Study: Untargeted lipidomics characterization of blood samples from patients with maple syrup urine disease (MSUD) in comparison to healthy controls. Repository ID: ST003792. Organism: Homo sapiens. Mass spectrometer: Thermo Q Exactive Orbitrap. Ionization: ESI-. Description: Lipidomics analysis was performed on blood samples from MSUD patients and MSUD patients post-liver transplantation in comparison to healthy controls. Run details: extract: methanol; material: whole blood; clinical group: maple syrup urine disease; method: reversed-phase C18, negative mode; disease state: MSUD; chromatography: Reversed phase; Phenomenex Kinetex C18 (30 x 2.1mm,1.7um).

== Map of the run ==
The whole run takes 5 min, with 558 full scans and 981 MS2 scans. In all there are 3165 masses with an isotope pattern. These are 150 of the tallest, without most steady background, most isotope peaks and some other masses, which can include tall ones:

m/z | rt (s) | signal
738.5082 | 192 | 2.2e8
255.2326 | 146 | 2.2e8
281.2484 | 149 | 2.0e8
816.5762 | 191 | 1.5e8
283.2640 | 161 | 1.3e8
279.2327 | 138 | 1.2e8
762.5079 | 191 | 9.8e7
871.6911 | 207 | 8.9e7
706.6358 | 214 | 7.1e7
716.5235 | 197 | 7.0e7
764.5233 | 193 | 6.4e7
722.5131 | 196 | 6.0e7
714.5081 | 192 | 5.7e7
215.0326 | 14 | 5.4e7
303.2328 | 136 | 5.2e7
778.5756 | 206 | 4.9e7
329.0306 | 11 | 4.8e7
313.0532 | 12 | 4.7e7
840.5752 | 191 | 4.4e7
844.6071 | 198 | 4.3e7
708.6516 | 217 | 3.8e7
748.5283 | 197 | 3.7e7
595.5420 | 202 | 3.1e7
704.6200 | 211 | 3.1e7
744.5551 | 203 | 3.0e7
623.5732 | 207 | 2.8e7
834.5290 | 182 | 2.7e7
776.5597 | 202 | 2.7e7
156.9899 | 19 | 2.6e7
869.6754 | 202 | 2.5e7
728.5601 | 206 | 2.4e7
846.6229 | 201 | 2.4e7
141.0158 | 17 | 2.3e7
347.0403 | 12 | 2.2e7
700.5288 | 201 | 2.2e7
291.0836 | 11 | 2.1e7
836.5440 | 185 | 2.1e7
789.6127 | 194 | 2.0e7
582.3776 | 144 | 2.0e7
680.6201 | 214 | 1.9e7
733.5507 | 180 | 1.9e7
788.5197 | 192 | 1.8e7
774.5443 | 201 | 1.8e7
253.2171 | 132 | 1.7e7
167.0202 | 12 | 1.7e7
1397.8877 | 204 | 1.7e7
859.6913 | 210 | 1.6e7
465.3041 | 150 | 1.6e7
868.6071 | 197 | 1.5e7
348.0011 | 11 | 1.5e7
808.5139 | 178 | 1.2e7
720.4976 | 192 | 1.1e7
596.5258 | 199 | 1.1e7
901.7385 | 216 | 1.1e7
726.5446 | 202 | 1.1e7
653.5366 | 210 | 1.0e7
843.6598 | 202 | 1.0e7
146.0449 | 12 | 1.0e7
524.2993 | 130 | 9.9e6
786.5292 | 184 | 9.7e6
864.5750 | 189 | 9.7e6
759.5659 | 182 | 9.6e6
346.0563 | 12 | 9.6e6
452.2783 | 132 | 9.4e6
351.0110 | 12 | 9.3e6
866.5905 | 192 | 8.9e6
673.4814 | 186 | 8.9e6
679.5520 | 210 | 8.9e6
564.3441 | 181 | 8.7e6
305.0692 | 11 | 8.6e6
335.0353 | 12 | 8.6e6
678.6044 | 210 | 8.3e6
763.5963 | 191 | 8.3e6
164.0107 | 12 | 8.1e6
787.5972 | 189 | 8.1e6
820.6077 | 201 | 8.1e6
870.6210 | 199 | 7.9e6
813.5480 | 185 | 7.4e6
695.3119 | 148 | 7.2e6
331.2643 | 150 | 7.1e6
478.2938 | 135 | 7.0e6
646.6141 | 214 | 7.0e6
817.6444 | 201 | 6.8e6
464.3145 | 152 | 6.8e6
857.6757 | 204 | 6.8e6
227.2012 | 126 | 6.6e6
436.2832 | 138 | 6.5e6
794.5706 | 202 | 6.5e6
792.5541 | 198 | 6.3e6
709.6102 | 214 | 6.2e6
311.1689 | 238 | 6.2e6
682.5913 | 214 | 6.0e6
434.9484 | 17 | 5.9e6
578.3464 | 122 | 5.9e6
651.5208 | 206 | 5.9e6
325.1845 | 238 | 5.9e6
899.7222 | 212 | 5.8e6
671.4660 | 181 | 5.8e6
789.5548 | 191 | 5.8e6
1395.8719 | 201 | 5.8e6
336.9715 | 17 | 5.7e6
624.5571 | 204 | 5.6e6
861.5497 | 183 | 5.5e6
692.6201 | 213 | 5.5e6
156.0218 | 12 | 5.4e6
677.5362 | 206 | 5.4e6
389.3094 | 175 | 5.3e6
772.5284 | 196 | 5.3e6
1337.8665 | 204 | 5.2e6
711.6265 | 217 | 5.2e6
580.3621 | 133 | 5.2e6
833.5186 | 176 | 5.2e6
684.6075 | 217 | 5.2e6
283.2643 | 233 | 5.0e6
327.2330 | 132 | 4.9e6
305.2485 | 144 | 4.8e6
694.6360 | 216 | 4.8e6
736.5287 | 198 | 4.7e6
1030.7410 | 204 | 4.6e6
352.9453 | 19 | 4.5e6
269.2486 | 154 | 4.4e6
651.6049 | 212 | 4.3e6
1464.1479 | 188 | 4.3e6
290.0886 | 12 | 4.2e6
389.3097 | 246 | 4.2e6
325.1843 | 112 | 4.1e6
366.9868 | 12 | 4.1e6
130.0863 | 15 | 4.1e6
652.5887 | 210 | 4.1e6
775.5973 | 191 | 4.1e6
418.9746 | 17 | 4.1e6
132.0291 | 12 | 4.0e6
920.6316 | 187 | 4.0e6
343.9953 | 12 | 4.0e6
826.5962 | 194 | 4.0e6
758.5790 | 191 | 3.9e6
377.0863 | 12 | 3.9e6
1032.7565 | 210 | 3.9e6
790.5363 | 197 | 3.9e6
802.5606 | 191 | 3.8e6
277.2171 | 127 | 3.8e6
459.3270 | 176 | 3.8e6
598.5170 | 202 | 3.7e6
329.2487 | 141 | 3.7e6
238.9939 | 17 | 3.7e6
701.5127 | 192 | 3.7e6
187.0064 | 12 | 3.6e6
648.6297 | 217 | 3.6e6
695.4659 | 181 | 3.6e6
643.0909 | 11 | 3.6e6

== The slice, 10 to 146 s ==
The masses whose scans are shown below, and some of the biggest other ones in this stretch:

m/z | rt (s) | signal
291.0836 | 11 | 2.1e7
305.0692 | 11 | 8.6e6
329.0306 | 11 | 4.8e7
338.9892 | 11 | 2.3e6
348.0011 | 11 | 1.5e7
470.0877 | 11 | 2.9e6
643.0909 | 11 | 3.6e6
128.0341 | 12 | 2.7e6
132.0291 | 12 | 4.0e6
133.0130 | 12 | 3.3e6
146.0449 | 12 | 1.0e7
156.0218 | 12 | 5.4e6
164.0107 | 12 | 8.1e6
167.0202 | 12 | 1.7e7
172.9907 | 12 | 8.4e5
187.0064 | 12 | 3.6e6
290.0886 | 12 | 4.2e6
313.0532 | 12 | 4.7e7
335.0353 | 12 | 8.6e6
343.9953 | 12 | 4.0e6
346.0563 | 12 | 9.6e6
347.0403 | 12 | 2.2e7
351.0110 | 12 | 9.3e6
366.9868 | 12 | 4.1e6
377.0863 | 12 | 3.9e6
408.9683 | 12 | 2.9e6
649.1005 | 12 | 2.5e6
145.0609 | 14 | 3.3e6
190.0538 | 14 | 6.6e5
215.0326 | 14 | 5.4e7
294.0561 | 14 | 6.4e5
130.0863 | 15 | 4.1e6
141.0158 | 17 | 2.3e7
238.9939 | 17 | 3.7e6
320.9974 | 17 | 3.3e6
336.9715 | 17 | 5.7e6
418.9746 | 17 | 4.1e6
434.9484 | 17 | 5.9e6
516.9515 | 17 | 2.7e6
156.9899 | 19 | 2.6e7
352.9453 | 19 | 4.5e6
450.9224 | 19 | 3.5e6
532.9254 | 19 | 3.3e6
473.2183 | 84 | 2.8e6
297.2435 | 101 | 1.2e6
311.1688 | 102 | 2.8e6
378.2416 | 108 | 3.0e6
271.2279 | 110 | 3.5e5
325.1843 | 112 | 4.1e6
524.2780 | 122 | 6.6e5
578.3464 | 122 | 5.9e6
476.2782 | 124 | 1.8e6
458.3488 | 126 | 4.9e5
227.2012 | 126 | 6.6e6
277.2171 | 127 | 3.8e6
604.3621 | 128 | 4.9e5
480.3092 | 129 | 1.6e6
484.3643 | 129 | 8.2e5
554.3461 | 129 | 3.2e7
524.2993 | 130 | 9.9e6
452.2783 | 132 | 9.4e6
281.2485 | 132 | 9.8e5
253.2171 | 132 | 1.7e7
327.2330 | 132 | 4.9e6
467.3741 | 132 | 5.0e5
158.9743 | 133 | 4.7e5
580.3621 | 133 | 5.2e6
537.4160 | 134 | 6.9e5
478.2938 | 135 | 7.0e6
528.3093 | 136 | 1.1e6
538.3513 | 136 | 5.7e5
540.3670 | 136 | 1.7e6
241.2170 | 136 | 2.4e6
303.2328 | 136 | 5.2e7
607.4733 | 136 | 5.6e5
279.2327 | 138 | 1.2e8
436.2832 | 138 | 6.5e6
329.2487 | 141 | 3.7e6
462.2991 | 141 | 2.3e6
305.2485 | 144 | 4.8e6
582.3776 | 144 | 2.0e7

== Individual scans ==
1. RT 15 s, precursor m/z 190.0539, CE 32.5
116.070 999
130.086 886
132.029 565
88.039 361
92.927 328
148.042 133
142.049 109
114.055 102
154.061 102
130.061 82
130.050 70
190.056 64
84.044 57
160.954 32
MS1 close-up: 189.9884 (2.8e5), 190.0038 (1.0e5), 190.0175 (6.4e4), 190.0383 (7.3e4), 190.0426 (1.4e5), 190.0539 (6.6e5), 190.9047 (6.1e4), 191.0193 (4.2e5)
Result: No confident formula. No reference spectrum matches. The spectrum may be mixed.

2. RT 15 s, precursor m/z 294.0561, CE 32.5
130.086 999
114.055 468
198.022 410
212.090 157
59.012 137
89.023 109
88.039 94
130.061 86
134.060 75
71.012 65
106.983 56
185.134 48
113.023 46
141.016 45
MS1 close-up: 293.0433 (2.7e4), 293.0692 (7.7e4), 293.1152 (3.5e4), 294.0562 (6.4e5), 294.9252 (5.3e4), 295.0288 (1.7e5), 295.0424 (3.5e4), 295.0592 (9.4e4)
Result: The ion is C12H12N3O4S-. A better scan would help confirm this.

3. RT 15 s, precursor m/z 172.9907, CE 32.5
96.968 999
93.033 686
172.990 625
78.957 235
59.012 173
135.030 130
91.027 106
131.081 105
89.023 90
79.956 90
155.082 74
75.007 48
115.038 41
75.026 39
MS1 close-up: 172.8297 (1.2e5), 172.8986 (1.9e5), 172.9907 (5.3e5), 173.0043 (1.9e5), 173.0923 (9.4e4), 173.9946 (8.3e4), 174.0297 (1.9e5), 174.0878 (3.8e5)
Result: Neutral losses: SO3 to 93.033. The ion is C6H5O4S-. A better scan would help confirm this. Much of the strong signal is not assigned to this ion. The spectrum may be mixed.

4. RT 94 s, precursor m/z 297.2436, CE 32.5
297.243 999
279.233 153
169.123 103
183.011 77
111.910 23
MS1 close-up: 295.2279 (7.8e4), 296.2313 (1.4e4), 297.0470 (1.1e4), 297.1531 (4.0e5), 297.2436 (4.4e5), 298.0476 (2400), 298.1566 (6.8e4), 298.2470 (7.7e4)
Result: The ion is C18H33O3-. Likely class: Fatty Acyls.

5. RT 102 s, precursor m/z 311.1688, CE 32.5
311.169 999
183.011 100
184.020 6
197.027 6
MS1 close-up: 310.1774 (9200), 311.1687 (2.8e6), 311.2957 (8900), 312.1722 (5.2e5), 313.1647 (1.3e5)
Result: C17H27O3S-; most likely C17H28O3S as [M-H]-. No structure assigned. Likely class: Benzene and substituted derivatives.
Chance of each structure for C17H28O3S [M-H]-: 4-undecan-3-ylbenzenesulfonic acid, CCCCCCCCC(CC)c1ccc(S(=O)(=O)O)cc1 (0.13) | 4-undecan-6-ylbenzenesulfonic acid, CCCCCC(CCCCC)c1ccc(S(=O)(=O)O)cc1 (0.11) | C11-LAS, CCCCCCC(CCCC)c1ccc(S(=O)(=O)O)cc1 (0.07) | 4-undecan-2-ylbenzenesulfonic acid, CCCCCCCCCC(C)c1ccc(S(=O)(=O)O)cc1 (0.07) | other (0.62)

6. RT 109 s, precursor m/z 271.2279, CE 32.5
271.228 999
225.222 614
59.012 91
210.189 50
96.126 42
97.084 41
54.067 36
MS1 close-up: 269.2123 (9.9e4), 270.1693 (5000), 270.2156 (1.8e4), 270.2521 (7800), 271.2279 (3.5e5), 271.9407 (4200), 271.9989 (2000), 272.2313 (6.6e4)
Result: The ion is C16H31O3-. Likely class: Fatty Acyls.

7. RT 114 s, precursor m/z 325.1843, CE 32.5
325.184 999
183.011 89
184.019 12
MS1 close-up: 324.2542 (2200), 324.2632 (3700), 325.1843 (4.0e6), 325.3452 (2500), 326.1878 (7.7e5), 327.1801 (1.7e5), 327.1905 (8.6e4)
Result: C18H29O3S-; most likely C18H30O3S as [M-H]-. No structure assigned. Likely class: Benzene and substituted derivatives.
Chance of each structure for C18H30O3S [M-H]-: 4-dodecan-3-ylbenzenesulfonic acid, CCCCCCCCCC(CC)c1ccc(S(=O)(=O)O)cc1 (0.09) | 4-dodecan-6-ylbenzenesulfonic acid, CCCCCCC(CCCCC)c1ccc(S(=O)(=O)O)cc1 (0.09) | 4-dodecan-2-ylbenzenesulfonic acid, CCCCCCCCCCC(C)c1ccc(S(=O)(=O)O)cc1 (0.06) | Dodecylbenzenesulfonic acid, CCCCCCCCCCCCc1ccc(S(=O)(=O)O)cc1 (0.05) | other (0.71)

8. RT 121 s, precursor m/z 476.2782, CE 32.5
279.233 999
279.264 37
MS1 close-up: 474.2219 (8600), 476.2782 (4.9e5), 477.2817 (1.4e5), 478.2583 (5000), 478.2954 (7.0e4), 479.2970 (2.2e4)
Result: Likely the lipid LPE 18:2 (C23H44NO7P, [M-H]-).

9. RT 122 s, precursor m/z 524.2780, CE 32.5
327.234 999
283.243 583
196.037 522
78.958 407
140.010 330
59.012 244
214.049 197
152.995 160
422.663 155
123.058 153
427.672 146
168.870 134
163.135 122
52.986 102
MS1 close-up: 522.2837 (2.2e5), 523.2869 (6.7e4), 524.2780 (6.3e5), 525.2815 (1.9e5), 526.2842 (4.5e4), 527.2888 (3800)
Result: Lipid: LPE 22:6 (C27H44NO7P, [M-H]-). Double-bond position and branching are not determined.

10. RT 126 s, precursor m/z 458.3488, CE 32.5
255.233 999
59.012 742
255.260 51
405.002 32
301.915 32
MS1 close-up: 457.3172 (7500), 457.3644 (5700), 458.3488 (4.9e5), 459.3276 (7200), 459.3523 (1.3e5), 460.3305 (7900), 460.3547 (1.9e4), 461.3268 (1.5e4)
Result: Best ion formula, uncertain: C25H48NO6-. A better scan would help confirm this.

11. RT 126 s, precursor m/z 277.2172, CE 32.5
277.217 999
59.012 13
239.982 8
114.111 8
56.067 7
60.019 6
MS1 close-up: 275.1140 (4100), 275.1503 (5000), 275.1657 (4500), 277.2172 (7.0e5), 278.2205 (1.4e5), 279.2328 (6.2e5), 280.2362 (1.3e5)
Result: The ion is C18H29O2-. A better scan would help confirm this.

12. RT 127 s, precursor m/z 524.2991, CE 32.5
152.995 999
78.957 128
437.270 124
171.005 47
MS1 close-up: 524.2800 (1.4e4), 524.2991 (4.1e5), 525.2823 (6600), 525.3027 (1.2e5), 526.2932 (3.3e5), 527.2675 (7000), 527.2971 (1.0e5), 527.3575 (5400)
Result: Best ion formula, uncertain: C24H47NO9P-. Another ion of the same compound would help confirm this.

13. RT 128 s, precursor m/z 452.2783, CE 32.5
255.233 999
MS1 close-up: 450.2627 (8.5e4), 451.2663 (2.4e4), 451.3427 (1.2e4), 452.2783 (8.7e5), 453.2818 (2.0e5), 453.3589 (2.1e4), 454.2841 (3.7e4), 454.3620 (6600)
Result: [M-H]- of LPE 16:0, C21H44NO7P (rule-based lipid annotation). Branching and the place of the chain on the backbone are not determined.

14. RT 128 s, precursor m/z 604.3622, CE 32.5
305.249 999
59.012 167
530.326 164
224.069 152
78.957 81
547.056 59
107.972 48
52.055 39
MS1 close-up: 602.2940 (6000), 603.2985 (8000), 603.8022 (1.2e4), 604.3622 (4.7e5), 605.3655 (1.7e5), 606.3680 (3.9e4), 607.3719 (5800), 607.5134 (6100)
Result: C30H55NO9P-; most likely C28H52NO7P as [M+CH3COO]-. No structure assigned. Likely class: Glycerophospholipids.

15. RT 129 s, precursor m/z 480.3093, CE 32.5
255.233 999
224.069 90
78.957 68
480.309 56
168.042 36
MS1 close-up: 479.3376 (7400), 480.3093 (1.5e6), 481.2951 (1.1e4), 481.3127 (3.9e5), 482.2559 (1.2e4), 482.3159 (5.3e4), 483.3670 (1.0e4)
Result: C23H47NO7P-; most likely C23H48NO7P as [M-H]-. No structure assigned. Likely class: Glycerophospholipids.

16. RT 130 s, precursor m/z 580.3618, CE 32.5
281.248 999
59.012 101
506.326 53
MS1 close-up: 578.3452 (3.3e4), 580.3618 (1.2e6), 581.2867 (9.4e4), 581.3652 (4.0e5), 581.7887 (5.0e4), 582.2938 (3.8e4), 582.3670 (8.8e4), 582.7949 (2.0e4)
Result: A weak lead: LPC 18:1, C26H52NO7P, [M+CH3COO]-.

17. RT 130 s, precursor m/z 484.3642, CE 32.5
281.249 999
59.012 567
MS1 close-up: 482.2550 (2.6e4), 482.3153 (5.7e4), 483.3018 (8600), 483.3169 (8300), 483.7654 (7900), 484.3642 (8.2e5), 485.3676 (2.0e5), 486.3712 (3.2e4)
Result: Best ion formula, uncertain: C27H50NO6-.

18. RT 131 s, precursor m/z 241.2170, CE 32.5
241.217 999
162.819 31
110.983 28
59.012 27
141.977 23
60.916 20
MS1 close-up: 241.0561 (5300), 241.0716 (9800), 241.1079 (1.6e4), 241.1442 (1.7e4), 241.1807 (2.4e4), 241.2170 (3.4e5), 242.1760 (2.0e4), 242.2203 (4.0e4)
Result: The ion is C15H29O2-. May be an in-source fragment.

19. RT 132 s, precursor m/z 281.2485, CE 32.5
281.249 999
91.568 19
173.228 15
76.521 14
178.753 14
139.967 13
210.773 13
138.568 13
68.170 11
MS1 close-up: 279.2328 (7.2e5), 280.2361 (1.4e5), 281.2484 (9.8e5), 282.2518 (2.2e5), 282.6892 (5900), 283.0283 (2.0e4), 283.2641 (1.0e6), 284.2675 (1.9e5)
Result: Best ion formula, uncertain: C18H33O2-. May be an in-source fragment.

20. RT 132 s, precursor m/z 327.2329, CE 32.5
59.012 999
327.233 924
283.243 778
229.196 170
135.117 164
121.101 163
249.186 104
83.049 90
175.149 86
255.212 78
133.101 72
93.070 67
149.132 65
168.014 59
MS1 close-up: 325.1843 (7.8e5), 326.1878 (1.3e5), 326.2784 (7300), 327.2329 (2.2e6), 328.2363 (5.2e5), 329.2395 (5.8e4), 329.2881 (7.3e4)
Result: Neutral losses: CO2 to 283.243, C6H6 to 249.186. A weak lead: FA 22:6, C22H32O2, [M-H]-.

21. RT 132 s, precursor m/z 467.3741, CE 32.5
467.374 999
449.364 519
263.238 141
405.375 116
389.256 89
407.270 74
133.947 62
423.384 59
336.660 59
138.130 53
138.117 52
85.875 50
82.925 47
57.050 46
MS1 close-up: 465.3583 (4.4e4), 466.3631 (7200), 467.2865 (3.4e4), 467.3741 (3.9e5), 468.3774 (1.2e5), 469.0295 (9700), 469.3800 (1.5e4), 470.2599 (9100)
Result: Neutral losses: H2O to 449.364, CO2 to 423.384. Best ion formula, uncertain: C28H51O5-. This spectrum alone may not be enough to confirm it.

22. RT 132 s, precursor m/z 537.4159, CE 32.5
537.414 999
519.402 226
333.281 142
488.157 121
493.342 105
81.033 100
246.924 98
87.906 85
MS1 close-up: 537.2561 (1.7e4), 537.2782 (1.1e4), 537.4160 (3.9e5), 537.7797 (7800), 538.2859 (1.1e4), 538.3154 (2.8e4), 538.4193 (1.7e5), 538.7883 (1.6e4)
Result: Best ion formula, uncertain: C32H57O6-. A better scan would help confirm this.

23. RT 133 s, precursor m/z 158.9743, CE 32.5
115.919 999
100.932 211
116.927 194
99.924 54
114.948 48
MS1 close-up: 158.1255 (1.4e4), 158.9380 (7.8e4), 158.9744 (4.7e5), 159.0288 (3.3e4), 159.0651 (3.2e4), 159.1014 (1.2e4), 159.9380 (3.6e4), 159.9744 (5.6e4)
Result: Reads as inorganic or metal-containing ion.

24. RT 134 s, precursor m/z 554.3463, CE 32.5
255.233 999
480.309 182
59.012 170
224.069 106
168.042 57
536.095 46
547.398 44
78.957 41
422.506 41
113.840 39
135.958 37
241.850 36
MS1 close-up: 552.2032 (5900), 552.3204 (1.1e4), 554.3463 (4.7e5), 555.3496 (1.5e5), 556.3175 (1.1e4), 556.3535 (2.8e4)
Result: Likely the lipid LPC 16:0 (C24H50NO7P, [M+CH3COO]-).

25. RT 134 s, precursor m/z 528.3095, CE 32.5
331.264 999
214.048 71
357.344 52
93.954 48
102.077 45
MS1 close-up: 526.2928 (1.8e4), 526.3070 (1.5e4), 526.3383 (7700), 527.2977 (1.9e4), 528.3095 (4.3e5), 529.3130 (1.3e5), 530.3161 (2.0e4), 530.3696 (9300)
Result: [M-H]- of LPE 22:4, C27H48NO7P (rule-based lipid annotation).

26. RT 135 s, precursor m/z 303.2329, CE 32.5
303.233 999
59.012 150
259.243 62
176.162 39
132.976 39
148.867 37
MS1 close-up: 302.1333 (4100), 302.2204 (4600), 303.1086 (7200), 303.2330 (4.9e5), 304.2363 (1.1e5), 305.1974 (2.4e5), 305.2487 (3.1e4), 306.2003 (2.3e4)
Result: Neutral losses: CO2 to 259.243. Best ion formula, uncertain: C20H31O2-.

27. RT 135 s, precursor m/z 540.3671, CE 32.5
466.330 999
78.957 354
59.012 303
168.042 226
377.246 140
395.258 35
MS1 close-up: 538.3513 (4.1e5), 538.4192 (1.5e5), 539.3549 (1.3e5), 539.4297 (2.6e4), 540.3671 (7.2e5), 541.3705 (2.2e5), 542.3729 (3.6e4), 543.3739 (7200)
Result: A weak lead: PC O-16:0, C24H52NO6P, [M+CH3COO]-.

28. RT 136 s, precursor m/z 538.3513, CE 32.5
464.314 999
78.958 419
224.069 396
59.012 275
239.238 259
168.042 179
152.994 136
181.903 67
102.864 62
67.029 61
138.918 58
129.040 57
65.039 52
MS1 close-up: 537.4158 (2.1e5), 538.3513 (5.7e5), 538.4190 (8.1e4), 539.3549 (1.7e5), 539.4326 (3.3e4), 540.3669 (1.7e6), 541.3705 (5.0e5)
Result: By mass alone: 168.042 C6H6N3O3-, 65.039 C5H5-. No confident formula. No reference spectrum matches.

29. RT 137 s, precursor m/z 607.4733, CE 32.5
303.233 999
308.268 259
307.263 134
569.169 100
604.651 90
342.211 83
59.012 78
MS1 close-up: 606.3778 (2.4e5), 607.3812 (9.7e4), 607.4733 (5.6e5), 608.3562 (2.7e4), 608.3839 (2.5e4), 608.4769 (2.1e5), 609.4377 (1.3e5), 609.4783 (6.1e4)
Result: The ion is C40H63O4-.

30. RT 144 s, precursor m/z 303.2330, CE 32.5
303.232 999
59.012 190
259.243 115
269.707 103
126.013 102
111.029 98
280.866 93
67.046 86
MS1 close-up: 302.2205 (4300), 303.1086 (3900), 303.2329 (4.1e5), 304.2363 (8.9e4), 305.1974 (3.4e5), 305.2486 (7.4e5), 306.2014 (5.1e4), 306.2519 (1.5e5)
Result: Neutral losses: CO2 to 259.243. C20H31O2-; most likely C20H32O2 as [M-H]-. No structure assigned.

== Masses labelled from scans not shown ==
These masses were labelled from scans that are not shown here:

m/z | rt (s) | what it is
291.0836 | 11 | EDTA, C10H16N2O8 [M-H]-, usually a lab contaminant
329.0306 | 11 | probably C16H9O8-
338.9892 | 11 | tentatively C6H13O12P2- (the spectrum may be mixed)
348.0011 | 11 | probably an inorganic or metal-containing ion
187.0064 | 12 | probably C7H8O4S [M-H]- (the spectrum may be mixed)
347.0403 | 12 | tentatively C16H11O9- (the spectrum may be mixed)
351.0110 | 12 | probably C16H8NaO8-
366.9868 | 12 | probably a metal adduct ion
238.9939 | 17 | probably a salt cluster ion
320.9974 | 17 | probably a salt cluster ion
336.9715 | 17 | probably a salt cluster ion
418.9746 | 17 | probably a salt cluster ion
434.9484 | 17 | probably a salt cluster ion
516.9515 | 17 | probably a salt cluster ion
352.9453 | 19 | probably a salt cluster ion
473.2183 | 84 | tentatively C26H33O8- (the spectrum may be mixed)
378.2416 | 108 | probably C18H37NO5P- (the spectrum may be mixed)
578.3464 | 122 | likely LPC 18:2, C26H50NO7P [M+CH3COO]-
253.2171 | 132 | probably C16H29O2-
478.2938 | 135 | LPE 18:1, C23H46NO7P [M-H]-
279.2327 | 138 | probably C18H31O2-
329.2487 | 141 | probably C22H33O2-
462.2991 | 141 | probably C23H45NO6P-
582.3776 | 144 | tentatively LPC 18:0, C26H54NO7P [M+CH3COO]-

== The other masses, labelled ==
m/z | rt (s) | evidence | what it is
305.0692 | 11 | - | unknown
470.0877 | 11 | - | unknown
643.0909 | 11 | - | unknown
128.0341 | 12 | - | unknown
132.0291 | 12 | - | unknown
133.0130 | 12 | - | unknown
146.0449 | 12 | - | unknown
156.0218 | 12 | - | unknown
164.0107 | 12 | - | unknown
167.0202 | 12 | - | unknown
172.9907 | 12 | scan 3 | probably C6H5O4S- (the spectrum may be mixed)
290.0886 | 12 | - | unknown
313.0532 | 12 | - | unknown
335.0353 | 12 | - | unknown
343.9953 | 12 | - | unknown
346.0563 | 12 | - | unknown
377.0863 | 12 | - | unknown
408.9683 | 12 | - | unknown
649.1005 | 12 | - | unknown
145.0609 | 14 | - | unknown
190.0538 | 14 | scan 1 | unknown
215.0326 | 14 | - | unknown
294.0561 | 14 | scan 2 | probably C12H12N3O4S-
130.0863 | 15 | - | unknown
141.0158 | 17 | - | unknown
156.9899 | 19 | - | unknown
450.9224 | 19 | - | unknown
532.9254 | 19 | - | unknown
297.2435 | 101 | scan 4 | C18H33O3-
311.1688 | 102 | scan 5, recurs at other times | probably C17H28O3S [M-H]- (perhaps background, or a peak's tail)
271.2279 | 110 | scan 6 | C16H31O3-
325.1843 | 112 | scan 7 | probably C18H30O3S [M-H]-
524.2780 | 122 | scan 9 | LPE 22:6, C27H44NO7P [M-H]-
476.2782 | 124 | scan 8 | likely LPE 18:2, C23H44NO7P [M-H]-
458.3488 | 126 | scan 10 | tentatively C25H48NO6-
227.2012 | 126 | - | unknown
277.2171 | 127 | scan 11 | probably C18H29O2-
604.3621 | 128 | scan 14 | probably C28H52NO7P [M+CH3COO]-
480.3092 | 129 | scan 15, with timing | C23H47NO7P-, probably an in-source fragment of the molecule that gives 554.3461 (likely LPC 16:0)
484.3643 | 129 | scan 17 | tentatively C27H50NO6-
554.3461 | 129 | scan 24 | likely LPC 16:0, C24H50NO7P [M+CH3COO]-
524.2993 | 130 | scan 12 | tentatively C24H47NO9P-
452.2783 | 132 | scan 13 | LPE 16:0, C21H44NO7P [M-H]-
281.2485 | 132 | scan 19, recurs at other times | tentatively C18H33O2- (perhaps background, or a peak's tail)
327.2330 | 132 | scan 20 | tentatively FA 22:6, C22H32O2 [M-H]-
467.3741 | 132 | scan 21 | tentatively C28H51O5-
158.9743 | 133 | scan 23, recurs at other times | probably an inorganic or metal-containing ion (perhaps background, or a peak's tail)
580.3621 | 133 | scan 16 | tentatively LPC 18:1, C26H52NO7P [M+CH3COO]-
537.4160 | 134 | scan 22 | tentatively C32H57O6-
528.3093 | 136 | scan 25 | LPE 22:4, C27H48NO7P [M-H]-
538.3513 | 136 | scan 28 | unknown
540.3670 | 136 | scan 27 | tentatively PC O-16:0, C24H52NO6P [M+CH3COO]-
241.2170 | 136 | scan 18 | probably C15H29O2-
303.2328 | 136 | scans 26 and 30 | probably C20H32O2 [M-H]-
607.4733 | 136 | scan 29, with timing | probably [2M-H]- of the molecule that gives 303.2328 (C20H32O2)
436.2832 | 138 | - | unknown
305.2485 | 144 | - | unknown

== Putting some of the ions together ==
- At 129 s, 2 masses probably come from one molecule, likely LPC 16:0 (C24H50NO7P): 554.3461 [M+CH3COO]- and 480.3092 fragment.
- At 136 s, 2 masses probably come from one molecule, C20H32O2: 303.2328 [M-H]- and 607.4733 [2M-H]-.